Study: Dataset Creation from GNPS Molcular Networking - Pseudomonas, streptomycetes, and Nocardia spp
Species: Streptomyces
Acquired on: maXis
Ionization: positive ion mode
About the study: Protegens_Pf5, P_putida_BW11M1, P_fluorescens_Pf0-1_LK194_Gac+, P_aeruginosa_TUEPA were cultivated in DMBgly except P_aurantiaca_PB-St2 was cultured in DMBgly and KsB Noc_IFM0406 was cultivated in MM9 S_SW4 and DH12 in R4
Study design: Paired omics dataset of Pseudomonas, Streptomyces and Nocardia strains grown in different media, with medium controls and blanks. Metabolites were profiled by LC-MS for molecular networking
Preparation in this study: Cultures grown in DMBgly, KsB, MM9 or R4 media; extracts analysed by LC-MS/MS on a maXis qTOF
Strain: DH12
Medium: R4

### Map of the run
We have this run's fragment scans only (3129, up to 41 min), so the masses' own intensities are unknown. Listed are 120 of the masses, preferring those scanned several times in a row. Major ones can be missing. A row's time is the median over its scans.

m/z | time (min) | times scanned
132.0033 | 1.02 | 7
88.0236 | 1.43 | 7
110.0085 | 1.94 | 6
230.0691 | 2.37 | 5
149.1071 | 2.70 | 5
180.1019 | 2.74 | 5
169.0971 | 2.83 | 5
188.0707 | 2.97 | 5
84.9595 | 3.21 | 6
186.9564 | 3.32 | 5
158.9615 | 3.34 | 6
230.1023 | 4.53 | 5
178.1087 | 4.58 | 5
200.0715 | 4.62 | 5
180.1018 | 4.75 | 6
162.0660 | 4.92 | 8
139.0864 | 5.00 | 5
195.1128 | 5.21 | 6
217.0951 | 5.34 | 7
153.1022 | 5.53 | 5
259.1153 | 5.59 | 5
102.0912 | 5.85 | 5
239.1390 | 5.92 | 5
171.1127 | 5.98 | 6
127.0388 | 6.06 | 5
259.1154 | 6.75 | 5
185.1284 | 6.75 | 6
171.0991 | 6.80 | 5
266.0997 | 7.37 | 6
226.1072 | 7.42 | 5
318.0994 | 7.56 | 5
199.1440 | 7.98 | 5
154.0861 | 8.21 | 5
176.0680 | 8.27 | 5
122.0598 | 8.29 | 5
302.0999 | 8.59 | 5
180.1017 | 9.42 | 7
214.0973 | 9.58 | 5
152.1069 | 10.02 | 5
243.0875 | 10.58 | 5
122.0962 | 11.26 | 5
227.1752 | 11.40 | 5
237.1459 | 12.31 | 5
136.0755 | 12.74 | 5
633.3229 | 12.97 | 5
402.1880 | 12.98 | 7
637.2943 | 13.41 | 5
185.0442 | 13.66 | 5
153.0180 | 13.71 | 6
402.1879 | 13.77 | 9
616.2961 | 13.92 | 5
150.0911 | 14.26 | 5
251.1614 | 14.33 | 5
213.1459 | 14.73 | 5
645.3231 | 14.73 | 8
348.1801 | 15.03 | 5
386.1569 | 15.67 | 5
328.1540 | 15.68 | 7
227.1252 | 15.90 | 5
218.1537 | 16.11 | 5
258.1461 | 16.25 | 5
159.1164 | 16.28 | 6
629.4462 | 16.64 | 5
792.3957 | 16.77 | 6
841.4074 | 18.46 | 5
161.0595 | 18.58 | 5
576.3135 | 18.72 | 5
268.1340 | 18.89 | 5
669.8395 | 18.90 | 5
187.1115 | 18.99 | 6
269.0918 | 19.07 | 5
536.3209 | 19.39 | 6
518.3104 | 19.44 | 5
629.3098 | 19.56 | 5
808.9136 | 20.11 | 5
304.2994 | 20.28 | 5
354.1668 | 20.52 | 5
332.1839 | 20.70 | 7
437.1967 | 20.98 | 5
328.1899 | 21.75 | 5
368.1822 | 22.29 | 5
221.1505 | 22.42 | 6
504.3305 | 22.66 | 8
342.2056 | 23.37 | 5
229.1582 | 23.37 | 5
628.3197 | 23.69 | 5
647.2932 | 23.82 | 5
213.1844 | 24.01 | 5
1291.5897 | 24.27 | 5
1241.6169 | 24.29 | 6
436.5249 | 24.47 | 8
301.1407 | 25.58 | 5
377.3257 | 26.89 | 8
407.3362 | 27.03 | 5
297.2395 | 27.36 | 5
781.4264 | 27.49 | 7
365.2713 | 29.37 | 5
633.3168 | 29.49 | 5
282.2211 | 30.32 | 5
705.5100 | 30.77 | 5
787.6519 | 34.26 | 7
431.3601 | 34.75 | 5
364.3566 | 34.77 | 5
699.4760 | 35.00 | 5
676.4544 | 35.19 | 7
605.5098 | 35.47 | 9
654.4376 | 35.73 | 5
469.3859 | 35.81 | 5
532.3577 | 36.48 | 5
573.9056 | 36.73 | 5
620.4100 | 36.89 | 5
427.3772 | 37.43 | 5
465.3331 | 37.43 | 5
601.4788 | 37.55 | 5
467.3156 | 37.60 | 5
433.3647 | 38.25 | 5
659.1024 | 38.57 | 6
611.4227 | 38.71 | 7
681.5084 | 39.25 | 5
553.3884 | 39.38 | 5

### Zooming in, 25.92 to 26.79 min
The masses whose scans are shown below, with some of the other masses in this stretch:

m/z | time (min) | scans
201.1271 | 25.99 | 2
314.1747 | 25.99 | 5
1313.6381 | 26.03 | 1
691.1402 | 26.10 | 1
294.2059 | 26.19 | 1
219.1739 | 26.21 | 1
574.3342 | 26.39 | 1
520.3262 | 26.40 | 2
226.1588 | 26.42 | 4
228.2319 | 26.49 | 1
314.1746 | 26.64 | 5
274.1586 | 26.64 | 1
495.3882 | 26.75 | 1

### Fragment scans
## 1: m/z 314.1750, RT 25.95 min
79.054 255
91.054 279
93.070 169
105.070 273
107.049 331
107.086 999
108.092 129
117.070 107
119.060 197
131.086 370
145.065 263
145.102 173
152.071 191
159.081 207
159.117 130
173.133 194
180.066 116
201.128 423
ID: Ion formula C19H24NO3+; adduct and structure open.

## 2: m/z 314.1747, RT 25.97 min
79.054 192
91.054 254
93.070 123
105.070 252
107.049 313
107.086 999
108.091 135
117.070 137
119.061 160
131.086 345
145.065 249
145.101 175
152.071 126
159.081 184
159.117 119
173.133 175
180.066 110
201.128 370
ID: Ion formula C19H24NO3+; adduct and structure open.

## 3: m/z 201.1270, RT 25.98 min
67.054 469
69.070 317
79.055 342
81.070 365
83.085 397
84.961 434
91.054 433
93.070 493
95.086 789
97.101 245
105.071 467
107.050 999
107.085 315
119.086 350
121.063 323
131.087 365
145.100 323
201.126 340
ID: Ion formula probably C14H17O+.

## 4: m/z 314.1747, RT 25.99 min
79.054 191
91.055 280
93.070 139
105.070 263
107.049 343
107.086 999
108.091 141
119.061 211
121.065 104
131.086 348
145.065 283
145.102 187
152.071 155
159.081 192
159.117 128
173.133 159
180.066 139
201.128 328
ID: Ion formula C19H24NO3+; adduct and structure open.

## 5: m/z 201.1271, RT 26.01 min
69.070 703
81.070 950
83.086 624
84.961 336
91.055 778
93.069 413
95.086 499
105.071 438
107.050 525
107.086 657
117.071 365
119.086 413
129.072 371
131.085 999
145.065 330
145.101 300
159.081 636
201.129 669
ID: Ion formula C14H17O+; adduct and structure open.

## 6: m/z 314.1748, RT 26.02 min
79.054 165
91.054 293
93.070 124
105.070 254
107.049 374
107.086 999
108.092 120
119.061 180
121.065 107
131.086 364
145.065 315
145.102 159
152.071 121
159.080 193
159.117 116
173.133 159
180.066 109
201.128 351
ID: Ion formula C19H24NO3+; adduct and structure open.

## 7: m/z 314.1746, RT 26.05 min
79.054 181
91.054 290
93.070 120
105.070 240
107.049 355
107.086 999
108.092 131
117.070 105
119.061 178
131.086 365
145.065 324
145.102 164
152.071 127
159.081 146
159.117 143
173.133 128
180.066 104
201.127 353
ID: Ion formula C19H24NO3+; adduct and structure open.

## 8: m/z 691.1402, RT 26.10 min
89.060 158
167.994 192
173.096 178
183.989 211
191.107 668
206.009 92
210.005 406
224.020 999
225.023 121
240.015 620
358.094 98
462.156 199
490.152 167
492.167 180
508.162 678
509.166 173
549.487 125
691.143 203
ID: Low-mass fragments fit 89.060 C4H9O2+. Often a marker: 89.060 (polyethylene glycol unit); isomers are possible.

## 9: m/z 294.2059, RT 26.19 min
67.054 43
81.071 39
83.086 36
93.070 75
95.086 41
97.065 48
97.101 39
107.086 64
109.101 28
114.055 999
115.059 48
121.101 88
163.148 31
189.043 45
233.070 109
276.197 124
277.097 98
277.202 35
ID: Ion formula C17H28NO3+; adduct and structure open.

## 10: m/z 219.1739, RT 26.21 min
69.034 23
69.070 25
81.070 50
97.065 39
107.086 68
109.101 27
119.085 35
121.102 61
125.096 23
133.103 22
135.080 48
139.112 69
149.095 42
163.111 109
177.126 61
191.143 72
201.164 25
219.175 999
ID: Likely formula C15H22O ([M+H]+, ion C15H23O+).

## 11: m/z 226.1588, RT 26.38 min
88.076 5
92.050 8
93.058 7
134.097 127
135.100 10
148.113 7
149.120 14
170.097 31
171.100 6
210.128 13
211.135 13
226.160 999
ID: Ion formula C16H20N+; adduct and structure open. Class: Benzene and substituted derivatives.

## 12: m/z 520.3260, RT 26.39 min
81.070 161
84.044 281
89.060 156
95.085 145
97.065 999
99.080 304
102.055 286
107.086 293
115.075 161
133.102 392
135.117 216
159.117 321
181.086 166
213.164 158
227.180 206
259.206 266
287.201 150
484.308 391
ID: Likely formula C29H45NO7 ([M+H]+, ion C29H46NO7+).
Ranked candidates for C29H45NO7 [M+H]+:
- 0.08 COC(=O)CCC(C)C1CCC2C3C(=NO)CC4CC(OC(C)=O)CCC4(C)C3CC(OC(C)=O)C12C
- 0.08 CC(O)C(NC(=O)CCC(C)C1CCC2C3C(C=O)CC4CC(=O)CCC4(C)C3CC(O)C12C)C(=O)O (in silico)
- 0.84 other

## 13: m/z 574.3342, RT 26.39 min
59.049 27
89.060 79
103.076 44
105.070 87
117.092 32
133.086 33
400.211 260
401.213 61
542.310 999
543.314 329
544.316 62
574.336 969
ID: Precursor loses CH4O to 542.310. Low-mass fragments fit 105.070 C8H9+, 89.060 C4H9O2+.

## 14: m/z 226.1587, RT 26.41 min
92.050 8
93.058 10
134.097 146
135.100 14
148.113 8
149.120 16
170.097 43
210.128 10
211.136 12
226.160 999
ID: Ion formula C16H20N+; adduct and structure open. Class: Benzene and substituted derivatives.

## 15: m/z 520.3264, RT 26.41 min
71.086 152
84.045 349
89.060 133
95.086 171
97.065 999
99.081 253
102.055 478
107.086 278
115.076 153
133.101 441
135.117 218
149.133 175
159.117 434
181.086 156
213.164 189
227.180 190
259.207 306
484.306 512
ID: Likely formula C29H45NO7 ([M+H]+, ion C29H46NO7+).
Ranked candidates for C29H45NO7 [M+H]+:
- 0.08 COC(=O)CCC(C)C1CCC2C3C(=NO)CC4CC(OC(C)=O)CCC4(C)C3CC(OC(C)=O)C12C
- 0.08 CC(O)C(NC(=O)CCC(C)C1CCC2C3C(C=O)CC4CC(=O)CCC4(C)C3CC(O)C12C)C(=O)O (in silico)
- 0.84 other

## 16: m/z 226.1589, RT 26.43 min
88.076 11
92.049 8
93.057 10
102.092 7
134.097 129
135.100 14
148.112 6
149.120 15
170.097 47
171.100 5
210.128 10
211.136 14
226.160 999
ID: Ion formula C16H20N+; adduct and structure open. Class: Benzene and substituted derivatives.

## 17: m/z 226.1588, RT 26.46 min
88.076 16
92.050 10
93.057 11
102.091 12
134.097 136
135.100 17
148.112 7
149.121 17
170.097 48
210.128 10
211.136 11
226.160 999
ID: Ion formula C16H20N+; adduct and structure open. Class: Benzene and substituted derivatives.

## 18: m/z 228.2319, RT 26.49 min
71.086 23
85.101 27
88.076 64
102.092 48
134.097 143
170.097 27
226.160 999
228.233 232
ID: Ion formula probably C14H30NO+. This spectrum alone may not be enough to confirm it. Much of the strong signal is not assigned to this ion.

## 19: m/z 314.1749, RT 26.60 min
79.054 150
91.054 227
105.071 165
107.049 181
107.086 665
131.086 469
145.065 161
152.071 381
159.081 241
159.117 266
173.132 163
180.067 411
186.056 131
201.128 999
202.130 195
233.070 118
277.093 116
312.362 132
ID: Ion formula C19H24NO3+; adduct and structure open.

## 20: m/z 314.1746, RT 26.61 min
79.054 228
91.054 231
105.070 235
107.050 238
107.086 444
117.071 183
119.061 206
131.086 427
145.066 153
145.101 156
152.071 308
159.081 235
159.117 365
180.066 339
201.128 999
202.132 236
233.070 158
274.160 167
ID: Ion formula C19H24NO3+; adduct and structure open.

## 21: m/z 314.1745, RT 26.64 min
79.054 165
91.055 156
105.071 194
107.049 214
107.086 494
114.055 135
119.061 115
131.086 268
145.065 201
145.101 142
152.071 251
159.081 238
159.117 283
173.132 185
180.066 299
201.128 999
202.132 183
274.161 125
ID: Ion formula C19H24NO3+; adduct and structure open.

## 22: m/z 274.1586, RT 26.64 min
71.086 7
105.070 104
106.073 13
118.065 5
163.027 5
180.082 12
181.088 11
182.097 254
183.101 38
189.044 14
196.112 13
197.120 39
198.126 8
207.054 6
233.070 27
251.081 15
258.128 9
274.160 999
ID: Likely formula C20H19N ([M+H]+, ion C20H20N+). Class: Benzene and substituted derivatives.

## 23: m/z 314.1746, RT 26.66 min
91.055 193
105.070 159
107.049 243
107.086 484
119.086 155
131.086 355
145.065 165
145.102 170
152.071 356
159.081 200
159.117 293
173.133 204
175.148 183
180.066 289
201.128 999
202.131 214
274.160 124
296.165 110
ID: Ion formula C19H24NO3+; adduct and structure open.

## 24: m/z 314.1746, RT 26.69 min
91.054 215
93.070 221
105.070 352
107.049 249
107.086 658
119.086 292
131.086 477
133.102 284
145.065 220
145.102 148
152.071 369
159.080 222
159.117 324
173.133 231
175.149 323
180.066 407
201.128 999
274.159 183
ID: Ion formula C19H24NO3+; adduct and structure open.

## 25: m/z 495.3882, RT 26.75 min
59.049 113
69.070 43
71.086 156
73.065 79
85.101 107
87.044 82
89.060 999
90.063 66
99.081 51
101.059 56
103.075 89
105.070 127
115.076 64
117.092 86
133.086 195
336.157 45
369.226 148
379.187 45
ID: Likely formula C26H54O8 ([M+H]+, ion C26H55O8+).
Ranked candidates for C26H54O8 [M+H]+:
- 0.38 Dodecylheptaglycol, CCCCCCCCCCCCOCCOCCOCCOCCOCCOCCOCCO
- 0.11 CCCCCCCOCCOCCOCCOCCOCCOCCOCCOCCCCC
- 0.04 CCCCCCCCCCCOCC(C)OCCOCCOCCOCCOCCOCCO
- 0.03 CCCCCCOCCOCCOCCOCCOCCOCCOCCOCCCCCC
- 0.44 other

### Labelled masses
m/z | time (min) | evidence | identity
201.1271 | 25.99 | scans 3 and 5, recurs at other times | tentatively C14H17O+ (perhaps background, or a peak's tail)
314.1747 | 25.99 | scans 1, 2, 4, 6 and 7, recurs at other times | C19H24NO3+ (perhaps background, or a peak's tail)
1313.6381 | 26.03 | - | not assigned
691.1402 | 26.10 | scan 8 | not assigned
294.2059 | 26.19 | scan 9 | C17H28NO3+
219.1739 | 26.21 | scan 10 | probably C15H22O [M+H]+
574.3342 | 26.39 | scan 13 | not assigned
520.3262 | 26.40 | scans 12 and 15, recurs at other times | probably C29H45NO7 [M+H]+ (perhaps background, or a peak's tail)
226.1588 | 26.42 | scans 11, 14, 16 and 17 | C16H20N+
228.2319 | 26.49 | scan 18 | tentatively C14H30NO+ (the spectrum may be mixed)
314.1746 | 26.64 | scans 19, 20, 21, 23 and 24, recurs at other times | C19H24NO3+ (perhaps background, or a peak's tail)
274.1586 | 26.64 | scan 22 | probably C20H19N [M+H]+
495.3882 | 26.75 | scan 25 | probably C26H54O8 [M+H]+, in a PEG-type series, so probably a contaminant